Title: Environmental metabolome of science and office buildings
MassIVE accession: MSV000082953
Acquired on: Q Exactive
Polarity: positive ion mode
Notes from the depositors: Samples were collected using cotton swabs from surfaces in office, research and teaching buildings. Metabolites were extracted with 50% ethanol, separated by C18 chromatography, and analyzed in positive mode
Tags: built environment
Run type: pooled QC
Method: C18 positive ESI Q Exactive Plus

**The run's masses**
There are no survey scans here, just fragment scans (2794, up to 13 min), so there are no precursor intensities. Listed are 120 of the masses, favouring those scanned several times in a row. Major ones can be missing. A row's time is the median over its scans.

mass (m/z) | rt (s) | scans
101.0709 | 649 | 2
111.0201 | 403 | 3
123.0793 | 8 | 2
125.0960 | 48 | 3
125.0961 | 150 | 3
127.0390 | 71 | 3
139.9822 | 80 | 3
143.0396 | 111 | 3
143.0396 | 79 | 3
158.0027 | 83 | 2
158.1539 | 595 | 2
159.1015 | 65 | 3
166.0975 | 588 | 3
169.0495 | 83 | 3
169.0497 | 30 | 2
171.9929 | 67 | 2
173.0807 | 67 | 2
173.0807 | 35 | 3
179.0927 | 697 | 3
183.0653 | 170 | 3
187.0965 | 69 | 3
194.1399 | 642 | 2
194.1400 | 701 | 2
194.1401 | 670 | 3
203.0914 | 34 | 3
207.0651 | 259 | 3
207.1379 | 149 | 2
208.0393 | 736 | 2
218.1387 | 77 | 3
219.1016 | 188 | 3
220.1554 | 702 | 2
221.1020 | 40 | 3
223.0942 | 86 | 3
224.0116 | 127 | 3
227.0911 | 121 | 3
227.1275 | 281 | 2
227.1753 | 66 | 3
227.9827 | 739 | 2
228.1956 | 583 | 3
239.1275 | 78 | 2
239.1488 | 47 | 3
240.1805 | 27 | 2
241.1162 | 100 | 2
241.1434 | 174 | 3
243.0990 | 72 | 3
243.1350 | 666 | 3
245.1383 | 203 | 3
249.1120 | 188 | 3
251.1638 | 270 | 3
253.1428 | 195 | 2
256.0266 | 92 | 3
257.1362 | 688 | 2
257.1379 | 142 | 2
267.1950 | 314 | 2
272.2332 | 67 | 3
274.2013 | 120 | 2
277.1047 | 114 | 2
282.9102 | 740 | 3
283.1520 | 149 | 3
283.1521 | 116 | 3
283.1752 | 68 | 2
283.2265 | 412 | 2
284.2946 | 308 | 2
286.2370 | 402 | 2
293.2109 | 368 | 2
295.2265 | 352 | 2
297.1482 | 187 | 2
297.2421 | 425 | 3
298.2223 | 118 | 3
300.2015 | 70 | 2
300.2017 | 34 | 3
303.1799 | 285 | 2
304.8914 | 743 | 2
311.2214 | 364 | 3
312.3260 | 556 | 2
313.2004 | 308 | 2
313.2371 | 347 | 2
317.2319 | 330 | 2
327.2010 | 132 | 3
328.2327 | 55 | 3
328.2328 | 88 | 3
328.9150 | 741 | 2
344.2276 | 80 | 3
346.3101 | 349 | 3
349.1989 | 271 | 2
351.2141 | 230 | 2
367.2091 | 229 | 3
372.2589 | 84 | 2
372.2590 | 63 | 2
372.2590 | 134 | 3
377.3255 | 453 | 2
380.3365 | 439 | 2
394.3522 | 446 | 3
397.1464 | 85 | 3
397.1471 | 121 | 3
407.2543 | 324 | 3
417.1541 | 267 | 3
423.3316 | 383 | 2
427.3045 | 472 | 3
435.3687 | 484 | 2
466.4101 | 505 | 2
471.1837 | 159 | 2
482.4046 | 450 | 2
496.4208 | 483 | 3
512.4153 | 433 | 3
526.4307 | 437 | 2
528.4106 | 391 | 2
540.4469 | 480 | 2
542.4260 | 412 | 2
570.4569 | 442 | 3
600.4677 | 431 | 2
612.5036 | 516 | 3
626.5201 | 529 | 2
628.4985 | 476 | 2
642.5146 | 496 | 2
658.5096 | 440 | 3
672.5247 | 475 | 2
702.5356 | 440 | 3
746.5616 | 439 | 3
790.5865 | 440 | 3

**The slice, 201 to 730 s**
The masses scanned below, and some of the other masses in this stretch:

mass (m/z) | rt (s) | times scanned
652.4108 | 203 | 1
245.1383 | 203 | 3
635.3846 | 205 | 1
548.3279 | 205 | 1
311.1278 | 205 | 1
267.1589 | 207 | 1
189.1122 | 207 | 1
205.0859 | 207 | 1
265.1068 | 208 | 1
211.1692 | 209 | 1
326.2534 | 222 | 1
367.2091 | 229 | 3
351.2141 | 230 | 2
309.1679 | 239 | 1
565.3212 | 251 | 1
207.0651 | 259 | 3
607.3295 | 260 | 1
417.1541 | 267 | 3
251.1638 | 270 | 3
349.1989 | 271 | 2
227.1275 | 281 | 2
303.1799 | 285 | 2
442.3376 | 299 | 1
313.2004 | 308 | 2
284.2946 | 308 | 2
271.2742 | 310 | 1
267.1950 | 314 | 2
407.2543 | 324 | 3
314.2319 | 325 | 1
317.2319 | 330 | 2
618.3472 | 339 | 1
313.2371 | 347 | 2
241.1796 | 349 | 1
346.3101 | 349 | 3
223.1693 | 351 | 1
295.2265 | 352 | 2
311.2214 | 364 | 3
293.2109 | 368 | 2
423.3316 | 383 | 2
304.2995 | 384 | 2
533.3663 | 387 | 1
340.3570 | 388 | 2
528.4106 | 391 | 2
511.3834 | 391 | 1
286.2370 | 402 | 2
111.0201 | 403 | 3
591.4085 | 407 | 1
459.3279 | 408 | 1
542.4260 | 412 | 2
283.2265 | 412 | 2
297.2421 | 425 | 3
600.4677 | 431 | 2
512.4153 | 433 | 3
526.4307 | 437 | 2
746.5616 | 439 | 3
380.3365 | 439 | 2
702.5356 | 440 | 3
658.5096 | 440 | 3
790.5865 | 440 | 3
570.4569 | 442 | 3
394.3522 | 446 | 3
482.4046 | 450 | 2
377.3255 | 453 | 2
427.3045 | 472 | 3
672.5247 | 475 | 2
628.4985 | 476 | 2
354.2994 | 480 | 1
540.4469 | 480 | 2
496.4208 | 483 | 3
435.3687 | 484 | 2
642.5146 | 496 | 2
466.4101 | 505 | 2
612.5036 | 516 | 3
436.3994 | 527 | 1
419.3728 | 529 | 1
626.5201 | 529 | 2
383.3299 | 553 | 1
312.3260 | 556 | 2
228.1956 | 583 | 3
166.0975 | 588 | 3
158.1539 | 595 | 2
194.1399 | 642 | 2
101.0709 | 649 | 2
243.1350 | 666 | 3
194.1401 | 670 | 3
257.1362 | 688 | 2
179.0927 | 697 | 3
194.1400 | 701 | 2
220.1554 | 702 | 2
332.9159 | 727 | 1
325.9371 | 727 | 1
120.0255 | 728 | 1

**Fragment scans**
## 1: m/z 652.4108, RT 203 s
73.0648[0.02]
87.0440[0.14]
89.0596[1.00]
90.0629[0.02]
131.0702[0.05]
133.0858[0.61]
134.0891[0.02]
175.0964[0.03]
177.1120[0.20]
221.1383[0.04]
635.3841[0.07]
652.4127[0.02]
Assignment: Formula C28H58O15, ion [M+NH4]+. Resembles HO-PEG14-OH (OCCOCCOCCOCCOCCOCCOCCOCCOCCOCCOCCOCCOCCOCCO) but not peak for peak; possibly an isomer.
Fragment ions:
  m/z 652.4127 C28H62NO15+ (precursor)
  m/z 221.1383 C10H21O5+
  m/z 177.1120 C8H17O4+
  m/z 175.0964 C8H15O4+
  m/z 133.0858 C6H13O3+
  m/z 131.0702 C6H11O3+
  m/z 89.0596 C4H9O2+
  m/z 87.0440 C4H7O2+
  m/z 73.0648 C4H9O+

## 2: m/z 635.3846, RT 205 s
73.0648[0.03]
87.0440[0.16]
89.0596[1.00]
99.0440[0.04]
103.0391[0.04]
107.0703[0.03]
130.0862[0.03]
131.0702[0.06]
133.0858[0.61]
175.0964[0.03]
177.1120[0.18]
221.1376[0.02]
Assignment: Elutes with scan 1, and the two masses fit one molecule, C28H58O15, as [M+NH4]+ there and [M+H]+ here. [M+H]+ of C28H58O15, probably HO-PEG14-OH, OCCOCCOCCOCCOCCOCCOCCOCCOCCOCCOCCOCCOCCOCCO. (p = 0.83). Likely class: Organooxygen compounds.
Fragment ions:
  m/z 177.1120 C8H17O4+ from *CCOCCOCCOCCO
  m/z 133.0858 C6H13O3+ from *CCOCCOCCO
  m/z 131.0702 C6H11O3+
  m/z 103.0391 C4H7O3+
  m/z 89.0596 C4H9O2+ from *CCOCCO
  m/z 87.0440 C4H7O2+
Possible structures for C28H58O15 [M+H]+ (probability):
  HO-PEG14-OH, OCCOCCOCCOCCOCCOCCOCCOCCOCCOCCOCCOCCOCCOCCO: 0.83
  other: 0.17

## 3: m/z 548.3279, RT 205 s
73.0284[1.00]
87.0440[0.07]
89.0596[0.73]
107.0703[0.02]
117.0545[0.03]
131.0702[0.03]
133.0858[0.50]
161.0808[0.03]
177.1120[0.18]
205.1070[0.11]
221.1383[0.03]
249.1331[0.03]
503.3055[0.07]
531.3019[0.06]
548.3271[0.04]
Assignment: Likely formula C23H46O13 ([M+NH4]+, ion C23H50NO13+). (p = 0.88).
Fragment ions:
  m/z 548.3271 C23H50NO13+ (precursor)
  m/z 531.3019 C23H47O13+ (NH3 lost)
  m/z 503.3055 C22H47O12+ (CH3NO lost)
  m/z 205.1070 C9H17O5+
  m/z 177.1120 C8H17O4+
  m/z 133.0858 C6H13O3+
  m/z 89.0596 C4H9O2+
  m/z 87.0440 C4H7O2+
  m/z 73.0284 C3H5O2+
Possible structures for C23H46O13 [M+NH4]+ (probability):
  O=COCCOCCOCCOCCOCCOCCOCCOCCOCCOCCOCCO (in silico): 0.20
  other: 0.80

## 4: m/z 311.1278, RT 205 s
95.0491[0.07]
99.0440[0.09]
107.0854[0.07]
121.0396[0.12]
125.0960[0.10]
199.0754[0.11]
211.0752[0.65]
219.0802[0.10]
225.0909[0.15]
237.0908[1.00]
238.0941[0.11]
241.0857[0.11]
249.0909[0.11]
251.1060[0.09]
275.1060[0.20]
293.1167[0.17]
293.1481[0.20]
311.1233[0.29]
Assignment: Ion formula C19H19O4+; adduct and structure open. (p = 1.00).
Fragment ions:
  m/z 293.1167 C19H17O3+ (H2O lost)
  m/z 275.1060 C19H15O2+ (2 H2O lost)
  m/z 251.1060 C17H15O2+ (C2H4O2 lost)
  m/z 249.0909 C17H13O2+ (C2H6O2 lost)
  m/z 241.0857 C15H13O3+ (C4H6O lost)
  m/z 237.0908 C16H13O2+ (C3H6O2 lost)
  m/z 225.0909 C15H13O2+ (C4H6O2 lost)
  m/z 219.0802 C16H11O+ (C3H8O3 lost)
  m/z 211.0752 C14H11O2+
  m/z 199.0754 C13H11O2+
  m/z 125.0960 C8H13O+
  m/z 107.0854 C8H11+
  m/z 99.0440 C5H7O2+
  m/z 95.0491 C6H7O+

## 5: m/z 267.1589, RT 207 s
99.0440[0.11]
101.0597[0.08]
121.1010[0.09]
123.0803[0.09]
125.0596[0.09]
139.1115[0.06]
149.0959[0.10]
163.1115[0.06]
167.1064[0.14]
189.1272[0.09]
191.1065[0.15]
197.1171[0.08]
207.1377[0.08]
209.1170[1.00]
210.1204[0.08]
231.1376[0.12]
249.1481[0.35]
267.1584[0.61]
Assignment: Ion formula C15H23O4+; adduct and structure open. (p = 1.00).
Fragment ions:
  m/z 267.1584 C15H23O4+ (precursor)
  m/z 249.1481 C15H21O3+ (H2O lost)
  m/z 231.1376 C15H19O2+ (2 H2O lost)
  m/z 209.1170 C12H17O3+ (C3H6O lost)
  m/z 207.1377 C13H19O2+ (C2H4O2 lost)
  m/z 197.1171 C11H17O3+ (C4H6O lost)
  m/z 191.1065 C12H15O2+ (C3H8O2 lost)
  m/z 189.1272 C13H17O+ (C2H6O3 lost)
  m/z 167.1064 C10H15O2+
  m/z 163.1115 C11H15O+
  m/z 149.0959 C10H13O+
  m/z 139.1115 C9H15O+
  m/z 125.0596 C7H9O2+
  m/z 123.0803 C8H11O+
  m/z 121.1010 C9H13+
  m/z 101.0597 C5H9O2+
  m/z 99.0440 C5H7O2+

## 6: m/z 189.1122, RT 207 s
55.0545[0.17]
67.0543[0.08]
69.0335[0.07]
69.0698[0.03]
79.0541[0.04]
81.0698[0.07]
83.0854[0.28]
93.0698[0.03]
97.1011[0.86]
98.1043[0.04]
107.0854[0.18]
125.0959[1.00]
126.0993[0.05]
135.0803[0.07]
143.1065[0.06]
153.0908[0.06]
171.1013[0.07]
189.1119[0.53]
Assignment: [M+H]+, C9H16O4, O=C(O)CCCCCCCC(=O)O, Azelaic acid [level 2].
Fragment ions:
  m/z 189.1119 C9H17O4+ (precursor)
  m/z 171.1013 C9H15O3+ (H2O lost)
  m/z 153.0908 C9H13O2+ (2 H2O lost)
  m/z 143.1065 C8H15O2+ (CH2O2 lost)
  m/z 135.0803 C9H11O+ (3 H2O lost)
  m/z 125.0959 C8H13O+ (CH2O2 + H2O lost)
  m/z 107.0854 C8H11+
  m/z 97.1011 C7H13+ (C2H4O4 lost)
  m/z 93.0698 C7H9+
  m/z 83.0854 C6H11+
  m/z 81.0698 C6H9+
  m/z 79.0541 C6H7+
  m/z 69.0698 C5H9+
  m/z 69.0335 C4H5O+
  m/z 67.0543 C5H7+
  m/z 55.0545 C4H7+

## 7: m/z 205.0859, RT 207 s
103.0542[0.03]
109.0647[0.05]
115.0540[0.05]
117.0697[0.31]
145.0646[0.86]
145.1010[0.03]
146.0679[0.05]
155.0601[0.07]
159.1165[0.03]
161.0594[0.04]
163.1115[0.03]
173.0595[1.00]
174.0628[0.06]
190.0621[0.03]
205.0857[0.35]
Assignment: Ion formula C12H13O3+; adduct and structure open. (p = 1.00).
Fragment ions:
  m/z 205.0857 C12H13O3+ (precursor)
  m/z 173.0595 C11H9O2+ (CH4O lost)
  m/z 161.0594 C10H9O2+ (C2H4O lost)
  m/z 145.0646 C10H9O+ (C2H4O2 lost)
  m/z 117.0697 C9H9+ (C3H4O3 lost)
  m/z 115.0540 C9H7+ (C3H6O3 lost)
  m/z 109.0647 C7H9O+ (C5H4O2 lost)

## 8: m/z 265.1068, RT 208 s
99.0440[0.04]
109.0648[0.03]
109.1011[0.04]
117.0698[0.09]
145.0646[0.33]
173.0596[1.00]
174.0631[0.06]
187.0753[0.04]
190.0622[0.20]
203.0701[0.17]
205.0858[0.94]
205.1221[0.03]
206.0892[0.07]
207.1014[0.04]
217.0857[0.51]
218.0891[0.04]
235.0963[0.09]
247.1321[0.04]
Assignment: Ion formula C14H17O5+; adduct and structure open. (p = 1.00).
Fragment ions:
  m/z 235.0963 C13H15O4+ (CH2O lost)
  m/z 217.0857 C13H13O3+ (CH4O2 lost)
  m/z 207.1014 C12H15O3+ (C2H2O2 lost)
  m/z 205.0858 C12H13O3+ (C2H4O2 lost)
  m/z 203.0701 C12H11O3+ (C2H6O2 lost)
  m/z 190.0622 C11H10O3+•
  m/z 173.0596 C11H9O2+ (C3H8O3 lost)
  m/z 145.0646 C10H9O+
  m/z 117.0698 C9H9+
  m/z 99.0440 C5H7O2+

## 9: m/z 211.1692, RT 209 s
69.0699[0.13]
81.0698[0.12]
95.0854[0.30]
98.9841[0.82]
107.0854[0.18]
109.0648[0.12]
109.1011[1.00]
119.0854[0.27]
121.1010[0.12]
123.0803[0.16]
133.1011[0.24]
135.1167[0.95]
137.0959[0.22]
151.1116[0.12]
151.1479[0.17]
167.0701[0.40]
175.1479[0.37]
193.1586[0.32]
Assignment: Likely formula C13H22O2 ([M+H]+, ion C13H23O2+). (p = 0.95).
Fragment ions:
  m/z 193.1586 C13H21O+ (H2O lost)
  m/z 175.1479 C13H19+ (2 H2O lost)
  m/z 151.1479 C11H19+ (C2H4O2 lost)
  m/z 151.1116 C10H15O+ (C3H8O lost)
  m/z 137.0959 C9H13O+ (C4H10O lost)
  m/z 135.1167 C10H15+ (C3H8O2 lost)
  m/z 133.1011 C10H13+
  m/z 123.0803 C8H11O+ (C5H12O lost)
  m/z 121.1010 C9H13+ (C4H10O2 lost)
  m/z 109.1011 C8H13+
  m/z 109.0648 C7H9O+
  m/z 107.0854 C8H11+
  m/z 95.0854 C7H11+
  m/z 81.0698 C6H9+
  m/z 69.0699 C5H9+

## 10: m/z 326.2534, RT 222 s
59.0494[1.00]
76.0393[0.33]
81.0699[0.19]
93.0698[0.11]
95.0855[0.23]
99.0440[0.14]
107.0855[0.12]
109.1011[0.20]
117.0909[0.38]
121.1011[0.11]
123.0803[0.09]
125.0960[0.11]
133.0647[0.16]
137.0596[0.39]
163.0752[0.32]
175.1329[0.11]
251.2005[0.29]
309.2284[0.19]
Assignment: Ion formula C15H36NO6+; adduct and structure open. (p = 0.99).
Fragment ions:
  m/z 175.1329 C9H19O3+
  m/z 137.0596 C8H9O2+
  m/z 133.0647 C9H9O+
  m/z 125.0960 C8H13O+
  m/z 123.0803 C8H11O+
  m/z 121.1011 C9H13+
  m/z 117.0909 C6H13O2+
  m/z 109.1011 C8H13+
  m/z 107.0855 C8H11+
  m/z 99.0440 C5H7O2+
  m/z 95.0855 C7H11+
  m/z 93.0698 C7H9+
  m/z 81.0699 C6H9+
  m/z 59.0494 C3H7O+

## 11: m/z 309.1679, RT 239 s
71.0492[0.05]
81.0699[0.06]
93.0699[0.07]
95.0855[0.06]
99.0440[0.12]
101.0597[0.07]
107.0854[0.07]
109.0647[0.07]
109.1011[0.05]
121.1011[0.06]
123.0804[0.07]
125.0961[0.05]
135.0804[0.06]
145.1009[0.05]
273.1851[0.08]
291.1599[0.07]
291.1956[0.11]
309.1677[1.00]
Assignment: Ion formula C17H25O5+; adduct and structure open. Possibly formed in the source. (p = 0.96).
Fragment ions:
  m/z 309.1677 C17H25O5+ (precursor)
  m/z 291.1599 C17H23O4+ (H2O lost)
  m/z 145.1009 C11H13+
  m/z 135.0804 C9H11O+
  m/z 125.0961 C8H13O+
  m/z 123.0804 C8H11O+
  m/z 121.1011 C9H13+
  m/z 109.1011 C8H13+
  m/z 109.0647 C7H9O+
  m/z 107.0854 C8H11+
  m/z 101.0597 C5H9O2+
  m/z 99.0440 C5H7O2+
  m/z 95.0855 C7H11+
  m/z 93.0699 C7H9+
  m/z 81.0699 C6H9+
  m/z 71.0492 C4H7O+

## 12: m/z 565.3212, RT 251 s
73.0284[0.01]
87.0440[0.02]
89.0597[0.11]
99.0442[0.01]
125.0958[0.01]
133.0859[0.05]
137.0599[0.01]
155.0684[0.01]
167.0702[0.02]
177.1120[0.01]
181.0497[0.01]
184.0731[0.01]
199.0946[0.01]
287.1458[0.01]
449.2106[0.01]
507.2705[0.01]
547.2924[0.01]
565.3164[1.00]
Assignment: Best ion formula, uncertain: C25H50NaO12+. This ion alone may not settle the call. (p = 0.64).
Fragment ions:
  m/z 565.3164 C25H50NaO12+ (precursor)
  m/z 287.1458 C12H24NaO6+
  m/z 199.0946 C8H16NaO4+
  m/z 181.0497 C9H9O4+
  m/z 177.1120 C8H17O4+
  m/z 167.0702 C9H11O3+
  m/z 155.0684 C6H12NaO3+
  m/z 137.0599 C8H9O2+
  m/z 133.0859 C6H13O3+
  m/z 125.0958 C8H13O+
  m/z 99.0442 C5H7O2+
  m/z 89.0597 C4H9O2+
  m/z 87.0440 C4H7O2+
  m/z 73.0284 C3H5O2+

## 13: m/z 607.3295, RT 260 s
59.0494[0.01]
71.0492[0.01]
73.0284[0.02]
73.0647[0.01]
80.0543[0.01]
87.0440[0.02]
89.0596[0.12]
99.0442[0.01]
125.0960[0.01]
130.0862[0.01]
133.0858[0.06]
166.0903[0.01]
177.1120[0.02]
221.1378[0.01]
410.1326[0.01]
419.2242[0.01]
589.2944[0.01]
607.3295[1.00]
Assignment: Likely formula C27H52O13 ([M+Na]+, ion C27H52NaO13+). This ion alone may not settle the call. (p = 0.91).
Fragment ions:
  m/z 607.3295 C27H52NaO13+ (precursor)
  m/z 419.2242 C18H36NaO9+
  m/z 221.1378 C10H21O5+
  m/z 177.1120 C8H17O4+
  m/z 133.0858 C6H13O3+
  m/z 125.0960 C8H13O+
  m/z 99.0442 C5H7O2+
  m/z 89.0596 C4H9O2+
  m/z 87.0440 C4H7O2+
  m/z 73.0647 C4H9O+
  m/z 73.0284 C3H5O2+
  m/z 71.0492 C4H7O+
  m/z 59.0494 C3H7O+

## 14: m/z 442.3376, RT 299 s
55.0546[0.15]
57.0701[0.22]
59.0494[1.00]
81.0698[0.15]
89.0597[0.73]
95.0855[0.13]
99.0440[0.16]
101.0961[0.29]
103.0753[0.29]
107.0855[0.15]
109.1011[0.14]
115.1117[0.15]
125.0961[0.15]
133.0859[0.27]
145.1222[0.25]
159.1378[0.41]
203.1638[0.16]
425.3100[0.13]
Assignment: Likely formula C21H44O8 ([M+NH4]+, ion C21H48NO8+). (p = 0.91). Likely class: Organooxygen compounds.
Fragment ions:
  m/z 425.3100 C21H45O8+ (NH3 lost)
  m/z 203.1638 C11H23O3+
  m/z 159.1378 C9H19O2+
  m/z 145.1222 C8H17O2+
  m/z 133.0859 C6H13O3+
  m/z 125.0961 C8H13O+
  m/z 115.1117 C7H15O+
  m/z 109.1011 C8H13+
  m/z 107.0855 C8H11+
  m/z 103.0753 C5H11O2+
  m/z 101.0961 C6H13O+
  m/z 99.0440 C5H7O2+
  m/z 95.0855 C7H11+
  m/z 89.0597 C4H9O2+
  m/z 81.0698 C6H9+
  m/z 59.0494 C3H7O+
  m/z 57.0701 C4H9+
  m/z 55.0546 C4H7+
Possible structures for C21H44O8 [M+NH4]+ (probability):
  CCCCOCCOCCOCCOCCOCCOCCOCCOCCC (in silico): 0.07
  CCCCOCCOCCOCCOCCOCCOCCOCCOC(C)C: 0.05
  other: 0.88

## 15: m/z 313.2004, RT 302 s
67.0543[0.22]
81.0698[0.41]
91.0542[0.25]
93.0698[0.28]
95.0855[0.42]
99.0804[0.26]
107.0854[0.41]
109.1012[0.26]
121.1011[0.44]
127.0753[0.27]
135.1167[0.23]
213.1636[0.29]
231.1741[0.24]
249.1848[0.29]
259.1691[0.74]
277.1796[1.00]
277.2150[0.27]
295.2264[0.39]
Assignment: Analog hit: FA 18:2;O3 | [M+H-H2O]+ | delta +1.9793 | +O -CH2. That gives C17H29O5+. The scaffold is a hypothesis.
Fragment ions:
  m/z 277.1796 C17H25O3+ (2 H2O lost)
  m/z 259.1691 C17H23O2+ (3 H2O lost)
  m/z 231.1741 C16H23O+
  m/z 135.1167 C10H15+
  m/z 127.0753 C7H11O2+
  m/z 121.1011 C9H13+
  m/z 109.1012 C8H13+
  m/z 107.0854 C8H11+
  m/z 99.0804 C6H11O+
  m/z 95.0855 C7H11+
  m/z 93.0698 C7H9+
  m/z 91.0542 C7H7+
  m/z 81.0698 C6H9+
  m/z 67.0543 C5H7+

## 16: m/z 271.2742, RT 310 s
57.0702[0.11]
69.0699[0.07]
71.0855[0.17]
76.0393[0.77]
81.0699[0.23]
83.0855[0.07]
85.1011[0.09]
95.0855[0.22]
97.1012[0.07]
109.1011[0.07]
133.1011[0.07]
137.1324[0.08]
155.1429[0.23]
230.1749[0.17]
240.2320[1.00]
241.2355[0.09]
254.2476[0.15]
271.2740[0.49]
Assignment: Likely formula C16H34N2O ([M+H]+, ion C16H35N2O+). (p = 0.96).
Fragment ions:
  m/z 271.2740 C16H35N2O+ (precursor)
  m/z 254.2476 C16H32NO+ (NH3 lost)
  m/z 240.2320 C15H30NO+ (CH5N lost)
  m/z 155.1429 C10H19O+
  m/z 137.1324 C10H17+
  m/z 133.1011 C10H13+
  m/z 109.1011 C8H13+
  m/z 97.1012 C7H13+
  m/z 95.0855 C7H11+
  m/z 85.1011 C6H13+
  m/z 83.0855 C6H11+
  m/z 81.0699 C6H9+
  m/z 71.0855 C5H11+
  m/z 69.0699 C5H9+
  m/z 57.0702 C4H9+

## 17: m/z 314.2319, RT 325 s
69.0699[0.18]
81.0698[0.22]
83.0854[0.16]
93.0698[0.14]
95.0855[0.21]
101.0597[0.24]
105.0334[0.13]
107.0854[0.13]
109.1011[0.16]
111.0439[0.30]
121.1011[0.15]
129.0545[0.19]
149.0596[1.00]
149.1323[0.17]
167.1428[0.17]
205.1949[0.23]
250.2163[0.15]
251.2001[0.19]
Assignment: Best ion formula, uncertain: C17H32NO4+. (p = 0.79).
Fragment ions:
  m/z 251.2001 C16H27O2+ (CH5NO2 lost)
  m/z 250.2163 C16H28NO+ (CH2O2 + H2O lost)
  m/z 205.1949 C15H25+
  m/z 167.1428 C11H19O+
  m/z 149.1323 C11H17+
  m/z 149.0596 C9H9O2+
  m/z 129.0545 C6H9O3+
  m/z 121.1011 C9H13+
  m/z 111.0439 C6H7O2+
  m/z 109.1011 C8H13+
  m/z 107.0854 C8H11+
  m/z 105.0334 C7H5O+
  m/z 101.0597 C5H9O2+
  m/z 95.0855 C7H11+
  m/z 93.0698 C7H9+
  m/z 83.0854 C6H11+
  m/z 81.0698 C6H9+
  m/z 69.0699 C5H9+

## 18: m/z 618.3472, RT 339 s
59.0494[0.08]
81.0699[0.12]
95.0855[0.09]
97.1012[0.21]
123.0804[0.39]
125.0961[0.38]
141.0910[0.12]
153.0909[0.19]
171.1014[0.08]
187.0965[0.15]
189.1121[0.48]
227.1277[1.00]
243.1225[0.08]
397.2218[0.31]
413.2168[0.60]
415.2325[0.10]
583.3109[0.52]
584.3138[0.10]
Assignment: Ion formula C30H52NO12+; adduct and structure open. This ion alone may not settle the call. (p = 0.91).
Fragment ions:
  m/z 583.3109 C30H47O11+ (H2O + NH3 lost)
  m/z 415.2325 C21H35O8+
  m/z 413.2168 C21H33O8+
  m/z 397.2218 C21H33O7+
  m/z 243.1225 C12H19O5+
  m/z 227.1277 C12H19O4+
  m/z 189.1121 C9H17O4+
  m/z 187.0965 C9H15O4+
  m/z 171.1014 C9H15O3+
  m/z 153.0909 C9H13O2+
  m/z 141.0910 C8H13O2+
  m/z 125.0961 C8H13O+
  m/z 123.0804 C8H11O+
  m/z 97.1012 C7H13+
  m/z 95.0855 C7H11+
  m/z 81.0699 C6H9+
  m/z 59.0494 C3H7O+

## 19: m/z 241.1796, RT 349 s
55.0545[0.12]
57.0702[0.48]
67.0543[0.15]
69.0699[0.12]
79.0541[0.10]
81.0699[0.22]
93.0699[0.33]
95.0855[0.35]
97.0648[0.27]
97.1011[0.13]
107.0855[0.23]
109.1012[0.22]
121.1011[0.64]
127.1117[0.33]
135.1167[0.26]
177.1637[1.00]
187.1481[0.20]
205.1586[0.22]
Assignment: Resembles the [M+H-H2O]+ spectrum of Dodecanedioic acid (O=C(O)CCCCCCCCCCC(=O)O, m/z 213.1485); the precursor differs by +C2H4. Ion formula C14H25O3+. The formula is firmer than the structure.
Fragment ions:
  m/z 187.1481 C14H19+ (3 H2O lost)
  m/z 177.1637 C13H21+ (CH2O2 + H2O lost)
  m/z 135.1167 C10H15+
  m/z 127.1117 C8H15O+
  m/z 121.1011 C9H13+
  m/z 109.1012 C8H13+
  m/z 107.0855 C8H11+
  m/z 97.1011 C7H13+
  m/z 97.0648 C6H9O+
  m/z 95.0855 C7H11+
  m/z 93.0699 C7H9+
  m/z 81.0699 C6H9+
  m/z 79.0541 C6H7+
  m/z 69.0699 C5H9+
  m/z 67.0543 C5H7+
  m/z 57.0702 C4H9+
  m/z 55.0545 C4H7+

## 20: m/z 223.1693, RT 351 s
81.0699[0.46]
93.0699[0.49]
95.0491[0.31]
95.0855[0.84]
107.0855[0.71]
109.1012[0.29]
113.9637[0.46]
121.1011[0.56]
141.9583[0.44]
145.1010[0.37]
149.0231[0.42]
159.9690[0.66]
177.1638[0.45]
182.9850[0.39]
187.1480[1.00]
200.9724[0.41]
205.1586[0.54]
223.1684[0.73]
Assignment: Ion formula C14H23O2+; adduct and structure open. (p = 1.00).
Fragment ions:
  m/z 223.1684 C14H23O2+ (precursor)
  m/z 205.1586 C14H21O+ (H2O lost)
  m/z 187.1480 C14H19+ (2 H2O lost)
  m/z 177.1638 C13H21+ (CH2O2 lost)
  m/z 145.1010 C11H13+
  m/z 121.1011 C9H13+
  m/z 109.1012 C8H13+
  m/z 107.0855 C8H11+
  m/z 95.0855 C7H11+
  m/z 95.0491 C6H7O+
  m/z 93.0699 C7H9+
  m/z 81.0699 C6H9+

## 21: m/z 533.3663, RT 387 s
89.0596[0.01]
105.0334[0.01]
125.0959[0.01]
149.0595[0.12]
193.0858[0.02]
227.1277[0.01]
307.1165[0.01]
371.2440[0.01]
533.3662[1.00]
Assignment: Likely formula C26H54O9 ([M+Na]+, ion C26H54NaO9+). This ion alone may not settle the call. (p = 0.92).
Fragment ions:
  m/z 533.3662 C26H54NaO9+ (precursor)
  m/z 227.1277 C12H19O4+
  m/z 193.0858 C11H13O3+
  m/z 149.0595 C9H9O2+
  m/z 125.0959 C8H13O+
  m/z 105.0334 C7H5O+
  m/z 89.0596 C4H9O2+

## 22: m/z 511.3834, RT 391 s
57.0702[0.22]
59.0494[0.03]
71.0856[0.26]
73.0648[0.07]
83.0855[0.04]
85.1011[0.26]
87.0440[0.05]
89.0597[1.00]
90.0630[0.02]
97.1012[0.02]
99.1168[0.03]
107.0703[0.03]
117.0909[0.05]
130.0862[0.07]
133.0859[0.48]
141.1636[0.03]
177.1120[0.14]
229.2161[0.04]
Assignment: Elutes with scan 21, and the two masses fit one molecule, C26H54O9, as [M+Na]+ there and [M+H]+ here. [M+H]+ of C26H54O9; a weak lead is CCCCCCCCCCOCCOCCOCCOCCOCCOCCOCCOCCO or something close to it. (p = 0.62).
Fragment ions:
  m/z 177.1120 C8H17O4+
  m/z 133.0859 C6H13O3+
  m/z 117.0909 C6H13O2+
  m/z 89.0597 C4H9O2+
  m/z 87.0440 C4H7O2+
  m/z 85.1011 C6H13+
  m/z 83.0855 C6H11+
  m/z 73.0648 C4H9O+
  m/z 71.0856 C5H11+
  m/z 57.0702 C4H9+

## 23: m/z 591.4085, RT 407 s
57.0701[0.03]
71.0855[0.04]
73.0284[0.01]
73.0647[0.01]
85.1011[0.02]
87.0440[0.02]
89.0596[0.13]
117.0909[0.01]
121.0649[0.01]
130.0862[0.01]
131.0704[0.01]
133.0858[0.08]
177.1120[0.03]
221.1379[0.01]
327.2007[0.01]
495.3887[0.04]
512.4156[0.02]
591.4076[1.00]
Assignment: Likely formula C29H60O10 ([M+Na]+, ion C29H60NaO10+). This ion alone may not settle the call. (p = 0.91).
Fragment ions:
  m/z 591.4076 C29H60NaO10+ (precursor)
  m/z 495.3887 C26H55O8+ (C3H5NaO2 lost)
  m/z 327.2007 C14H31O8+
  m/z 221.1379 C10H21O5+
  m/z 177.1120 C8H17O4+
  m/z 133.0858 C6H13O3+
  m/z 131.0704 C6H11O3+
  m/z 121.0649 C8H9O+
  m/z 117.0909 C6H13O2+
  m/z 89.0596 C4H9O2+
  m/z 87.0440 C4H7O2+
  m/z 85.1011 C6H13+
  m/z 73.0647 C4H9O+
  m/z 73.0284 C3H5O2+
  m/z 71.0855 C5H11+
  m/z 57.0701 C4H9+

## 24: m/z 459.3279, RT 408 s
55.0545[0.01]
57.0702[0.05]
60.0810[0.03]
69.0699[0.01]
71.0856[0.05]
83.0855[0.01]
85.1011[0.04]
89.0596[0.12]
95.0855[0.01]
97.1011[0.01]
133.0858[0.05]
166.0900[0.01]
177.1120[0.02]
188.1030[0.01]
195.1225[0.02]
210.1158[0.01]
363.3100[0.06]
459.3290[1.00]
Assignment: Likely formula C23H48O7 ([M+Na]+, ion C23H48NaO7+). (p = 0.91). Likely class: Organooxygen compounds. This ion alone may not settle the call.
Fragment ions:
  m/z 459.3290 C23H48NaO7+ (precursor)
  m/z 363.3100 C20H43O5+ (C3H5NaO2 lost)
  m/z 195.1225 C8H19O5+
  m/z 177.1120 C8H17O4+
  m/z 133.0858 C6H13O3+
  m/z 97.1011 C7H13+
  m/z 95.0855 C7H11+
  m/z 89.0596 C4H9O2+
  m/z 85.1011 C6H13+
  m/z 83.0855 C6H11+
  m/z 71.0856 C5H11+
  m/z 69.0699 C5H9+
  m/z 57.0702 C4H9+
  m/z 55.0545 C4H7+

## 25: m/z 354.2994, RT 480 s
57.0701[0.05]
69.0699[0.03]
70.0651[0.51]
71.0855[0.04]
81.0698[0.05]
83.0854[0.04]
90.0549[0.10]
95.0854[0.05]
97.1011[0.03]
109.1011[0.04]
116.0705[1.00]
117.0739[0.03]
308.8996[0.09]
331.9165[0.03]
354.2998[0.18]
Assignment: Ion formula C21H40NO3+; adduct and structure open. (p = 1.00).
Fragment ions:
  m/z 354.2998 C21H40NO3+ (precursor)
  m/z 116.0705 C5H10NO2+
  m/z 95.0854 C7H11+
  m/z 90.0549 C3H8NO2+
  m/z 83.0854 C6H11+
  m/z 81.0698 C6H9+
  m/z 71.0855 C5H11+
  m/z 70.0651 C4H8N+
  m/z 57.0701 C4H9+

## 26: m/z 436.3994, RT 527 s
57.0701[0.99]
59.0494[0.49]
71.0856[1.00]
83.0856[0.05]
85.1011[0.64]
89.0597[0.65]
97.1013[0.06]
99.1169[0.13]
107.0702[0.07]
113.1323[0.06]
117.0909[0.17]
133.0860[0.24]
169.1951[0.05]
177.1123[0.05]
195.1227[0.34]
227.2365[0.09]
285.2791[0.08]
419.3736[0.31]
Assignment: [M+NH4]+ of C24H50O5; a weak lead is CCCCCCCCCCCCOCC(C)OCC(C)OCC(C)OCC(C)O or something close to it. (p = 0.54).
Fragment ions:
  m/z 419.3736 C24H51O5+ (NH3 lost)
  m/z 227.2365 C15H31O+
  m/z 195.1227 C8H19O5+
  m/z 169.1951 C12H25+
  m/z 117.0909 C6H13O2+
  m/z 113.1323 C8H17+
  m/z 107.0702 C4H11O3+
  m/z 99.1169 C7H15+
  m/z 97.1013 C7H13+
  m/z 85.1011 C6H13+
  m/z 83.0856 C6H11+
  m/z 71.0856 C5H11+
  m/z 59.0494 C3H7O+
  m/z 57.0701 C4H9+

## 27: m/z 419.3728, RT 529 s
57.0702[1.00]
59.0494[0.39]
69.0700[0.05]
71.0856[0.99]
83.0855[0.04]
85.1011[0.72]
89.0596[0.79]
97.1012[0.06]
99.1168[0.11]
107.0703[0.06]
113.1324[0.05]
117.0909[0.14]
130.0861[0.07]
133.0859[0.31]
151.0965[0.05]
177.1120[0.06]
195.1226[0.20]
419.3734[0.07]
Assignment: Appears at about the same time as scan 26, and together they fit one molecule, C24H50O5, as [M+NH4]+ there and [M+H]+ here. That would make the ion C24H51O5+.
Fragment ions:
  m/z 419.3734 C24H51O5+ (precursor)
  m/z 195.1226 C8H19O5+
  m/z 151.0965 C6H15O4+
  m/z 117.0909 C6H13O2+
  m/z 113.1324 C8H17+
  m/z 107.0703 C4H11O3+
  m/z 99.1168 C7H15+
  m/z 97.1012 C7H13+
  m/z 85.1011 C6H13+
  m/z 83.0855 C6H11+
  m/z 71.0856 C5H11+
  m/z 69.0700 C5H9+
  m/z 57.0702 C4H9+

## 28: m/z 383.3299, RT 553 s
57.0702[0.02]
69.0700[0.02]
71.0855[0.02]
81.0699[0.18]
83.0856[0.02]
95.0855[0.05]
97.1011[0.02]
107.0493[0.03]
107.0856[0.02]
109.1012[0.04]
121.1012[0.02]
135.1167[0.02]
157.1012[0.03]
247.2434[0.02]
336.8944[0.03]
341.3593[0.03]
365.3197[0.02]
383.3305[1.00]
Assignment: Likely formula C27H42O ([M+H]+, ion C27H43O+). (p = 0.82).
Fragment ions:
  m/z 383.3305 C27H43O+ (precursor)
  m/z 365.3197 C27H41+ (H2O lost)
  m/z 157.1012 C12H13+
  m/z 135.1167 C10H15+
  m/z 121.1012 C9H13+
  m/z 109.1012 C8H13+
  m/z 107.0856 C8H11+
  m/z 107.0493 C7H7O+
  m/z 97.1011 C7H13+
  m/z 95.0855 C7H11+
  m/z 83.0856 C6H11+
  m/z 81.0699 C6H9+
  m/z 71.0855 C5H11+
  m/z 69.0700 C5H9+
  m/z 57.0702 C4H9+
Possible structures for C27H42O [M+H]+ (probability):
  3,5-cholestadien-7-one, CC(C)CCCC(C)C1CCC2C3C(=O)C=C4C=CCCC4(C)C3CCC12C: 0.07
  CC(C)CCCC(C)C1CCC2C3=CC=C4CC(=O)CCC4(C)C3CCC21C: 0.06
  other: 0.87

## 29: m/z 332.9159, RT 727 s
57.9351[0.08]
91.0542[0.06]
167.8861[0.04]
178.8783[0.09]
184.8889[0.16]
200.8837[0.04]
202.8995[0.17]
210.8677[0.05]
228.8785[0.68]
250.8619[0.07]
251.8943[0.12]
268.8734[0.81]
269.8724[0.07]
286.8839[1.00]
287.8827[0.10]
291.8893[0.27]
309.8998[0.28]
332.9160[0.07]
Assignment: Likely inorganic or metal-containing ion. (p = 0.80)

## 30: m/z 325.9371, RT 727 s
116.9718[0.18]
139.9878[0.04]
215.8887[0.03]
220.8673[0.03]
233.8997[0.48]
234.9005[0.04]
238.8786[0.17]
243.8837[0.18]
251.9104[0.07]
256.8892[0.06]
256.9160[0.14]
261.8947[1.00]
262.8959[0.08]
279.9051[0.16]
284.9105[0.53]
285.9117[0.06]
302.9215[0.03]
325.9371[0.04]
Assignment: Likely inorganic or metal-containing ion. (p = 0.80)

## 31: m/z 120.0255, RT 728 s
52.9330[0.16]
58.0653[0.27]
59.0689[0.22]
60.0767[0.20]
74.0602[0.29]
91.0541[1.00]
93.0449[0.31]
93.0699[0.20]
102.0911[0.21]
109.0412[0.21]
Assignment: Formula: undetermined. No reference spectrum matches.

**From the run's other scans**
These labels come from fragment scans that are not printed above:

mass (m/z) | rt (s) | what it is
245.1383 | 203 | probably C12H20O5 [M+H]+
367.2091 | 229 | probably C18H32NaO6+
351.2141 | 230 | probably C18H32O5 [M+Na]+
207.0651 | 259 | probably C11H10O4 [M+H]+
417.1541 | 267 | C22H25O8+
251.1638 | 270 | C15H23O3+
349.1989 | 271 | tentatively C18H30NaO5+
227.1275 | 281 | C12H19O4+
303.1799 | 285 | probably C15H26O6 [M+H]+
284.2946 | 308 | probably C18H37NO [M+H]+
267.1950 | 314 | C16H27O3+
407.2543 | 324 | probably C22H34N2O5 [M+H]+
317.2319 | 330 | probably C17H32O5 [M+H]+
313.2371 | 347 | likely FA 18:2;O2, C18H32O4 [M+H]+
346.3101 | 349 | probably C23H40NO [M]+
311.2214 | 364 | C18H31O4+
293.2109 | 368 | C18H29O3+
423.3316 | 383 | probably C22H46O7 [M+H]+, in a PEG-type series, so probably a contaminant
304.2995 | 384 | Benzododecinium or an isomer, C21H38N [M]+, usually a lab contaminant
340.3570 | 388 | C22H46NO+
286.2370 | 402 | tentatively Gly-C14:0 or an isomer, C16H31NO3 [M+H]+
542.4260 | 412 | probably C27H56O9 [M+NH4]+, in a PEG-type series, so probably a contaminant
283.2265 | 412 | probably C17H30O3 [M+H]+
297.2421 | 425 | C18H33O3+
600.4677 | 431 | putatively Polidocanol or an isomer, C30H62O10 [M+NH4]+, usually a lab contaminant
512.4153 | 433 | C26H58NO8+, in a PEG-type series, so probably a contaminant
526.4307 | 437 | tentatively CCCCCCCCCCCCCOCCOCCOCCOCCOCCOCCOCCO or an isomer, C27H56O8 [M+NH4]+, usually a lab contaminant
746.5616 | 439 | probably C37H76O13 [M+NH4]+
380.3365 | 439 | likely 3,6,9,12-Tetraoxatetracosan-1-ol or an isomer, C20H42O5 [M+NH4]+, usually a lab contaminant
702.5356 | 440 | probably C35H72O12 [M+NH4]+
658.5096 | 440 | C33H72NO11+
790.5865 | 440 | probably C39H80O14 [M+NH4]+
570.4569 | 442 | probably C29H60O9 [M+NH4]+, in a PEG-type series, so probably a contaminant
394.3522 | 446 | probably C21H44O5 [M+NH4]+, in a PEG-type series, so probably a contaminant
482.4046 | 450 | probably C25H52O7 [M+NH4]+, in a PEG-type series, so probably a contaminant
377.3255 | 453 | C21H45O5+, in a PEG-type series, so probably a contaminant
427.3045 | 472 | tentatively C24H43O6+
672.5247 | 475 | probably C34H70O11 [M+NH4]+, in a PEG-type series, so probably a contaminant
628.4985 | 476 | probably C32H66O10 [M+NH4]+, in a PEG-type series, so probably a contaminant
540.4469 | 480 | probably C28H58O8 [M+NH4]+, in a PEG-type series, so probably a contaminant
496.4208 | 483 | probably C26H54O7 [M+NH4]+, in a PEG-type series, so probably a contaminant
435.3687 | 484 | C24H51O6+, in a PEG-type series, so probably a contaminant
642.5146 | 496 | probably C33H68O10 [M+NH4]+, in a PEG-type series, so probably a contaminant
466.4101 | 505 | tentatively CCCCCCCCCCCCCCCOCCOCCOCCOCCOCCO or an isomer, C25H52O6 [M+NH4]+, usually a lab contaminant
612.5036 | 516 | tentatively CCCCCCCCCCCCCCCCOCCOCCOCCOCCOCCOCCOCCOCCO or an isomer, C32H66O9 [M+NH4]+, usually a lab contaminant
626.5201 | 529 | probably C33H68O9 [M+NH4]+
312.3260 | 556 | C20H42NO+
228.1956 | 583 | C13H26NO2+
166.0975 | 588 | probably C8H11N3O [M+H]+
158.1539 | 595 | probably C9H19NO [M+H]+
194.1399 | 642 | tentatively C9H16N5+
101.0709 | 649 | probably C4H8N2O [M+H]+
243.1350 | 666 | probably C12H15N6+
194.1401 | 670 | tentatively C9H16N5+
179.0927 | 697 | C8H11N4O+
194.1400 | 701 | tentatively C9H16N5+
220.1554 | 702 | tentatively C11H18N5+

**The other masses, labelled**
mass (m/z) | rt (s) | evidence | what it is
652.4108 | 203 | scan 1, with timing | probably [M+NH4]+ of the molecule that gives 635.3846 (likely HO-PEG14-OH), usually a lab contaminant
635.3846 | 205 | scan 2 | likely HO-PEG14-OH, C28H58O15 [M+H]+, usually a lab contaminant
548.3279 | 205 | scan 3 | probably C23H46O13 [M+NH4]+, in a PEG-type series, so probably a contaminant
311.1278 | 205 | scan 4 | C19H19O4+
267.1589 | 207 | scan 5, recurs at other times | C15H23O4+ (perhaps background, or a peak's tail)
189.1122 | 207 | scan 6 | putatively Azelaic acid, C9H16O4 [M+H]+
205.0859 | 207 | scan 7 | C12H13O3+
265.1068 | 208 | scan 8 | C14H17O5+
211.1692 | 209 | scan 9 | probably C13H22O2 [M+H]+
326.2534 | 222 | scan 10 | C15H36NO6+
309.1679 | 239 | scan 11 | probably C17H25O5+
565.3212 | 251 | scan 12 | tentatively C25H50NaO12+
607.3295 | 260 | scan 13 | probably C27H52O13 [M+Na]+
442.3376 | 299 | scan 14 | probably C21H44O8 [M+NH4]+
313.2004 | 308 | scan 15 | C17H29O5+
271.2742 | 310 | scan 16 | probably C16H34N2O [M+H]+
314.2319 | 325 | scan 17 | tentatively C17H32NO4+
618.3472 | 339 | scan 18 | probably C30H52NO12+
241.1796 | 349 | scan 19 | C14H25O3+
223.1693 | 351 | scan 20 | C14H23O2+
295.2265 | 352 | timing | probably [M+H-H2O]+ of the molecule that gives 313.2371 (likely FA 18:2;O2)
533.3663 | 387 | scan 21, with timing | probably [M+Na]+ of the molecule that gives 511.3834 (tentatively CCCCCCCCCCOCCOCCOCCOCCOCCOCCOCCOCCO or an isomer), usually a lab contaminant
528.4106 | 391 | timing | probably [M+NH4]+ of the molecule that gives 511.3834 (tentatively CCCCCCCCCCOCCOCCOCCOCCOCCOCCOCCOCCO or an isomer), usually a lab contaminant
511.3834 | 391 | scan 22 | tentatively CCCCCCCCCCOCCOCCOCCOCCOCCOCCOCCOCCO or an isomer, C26H54O9 [M+H]+, usually a lab contaminant
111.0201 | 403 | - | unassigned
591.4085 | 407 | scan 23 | probably C29H60O10 [M+Na]+
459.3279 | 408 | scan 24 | probably C23H48O7 [M+Na]+
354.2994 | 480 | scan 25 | C21H40NO3+
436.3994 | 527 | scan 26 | tentatively CCCCCCCCCCCCOCC(C)OCC(C)OCC(C)OCC(C)O or an isomer, C24H50O5 [M+NH4]+, usually a lab contaminant
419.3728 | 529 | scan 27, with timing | probably [M+H]+ of the molecule that gives 436.3994 (tentatively CCCCCCCCCCCCOCC(C)OCC(C)OCC(C)OCC(C)O or an isomer), usually a lab contaminant
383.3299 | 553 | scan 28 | probably C27H42O [M+H]+
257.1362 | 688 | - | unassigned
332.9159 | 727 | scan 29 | probably an inorganic or metal-containing ion
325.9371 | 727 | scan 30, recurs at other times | probably an inorganic or metal-containing ion (perhaps background, or a peak's tail)
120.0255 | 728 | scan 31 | unassigned

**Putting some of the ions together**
- At 205 s, 2 masses probably come from one molecule, likely HO-PEG14-OH (C28H58O15), usually a lab contaminant: 635.3846 [M+H]+ and 652.4108 [M+NH4]+.
- At 347 s, 2 masses probably come from one molecule, likely FA 18:2;O2 (C18H32O4): 313.2371 [M+H]+ and 295.2265 [M+H-H2O]+.
- At 391 s, 3 masses probably come from one molecule, tentatively CCCCCCCCCCOCCOCCOCCOCCOCCOCCOCCOCCO or an isomer (C26H54O9), usually a lab contaminant: 511.3834 [M+H]+, 533.3663 [M+Na]+ and 528.4106 [M+NH4]+.
- At 527 s, 2 masses probably come from one molecule, tentatively CCCCCCCCCCCCOCC(C)OCC(C)OCC(C)OCC(C)O or an isomer (C24H50O5), usually a lab contaminant: 436.3994 [M+NH4]+ and 419.3728 [M+H]+.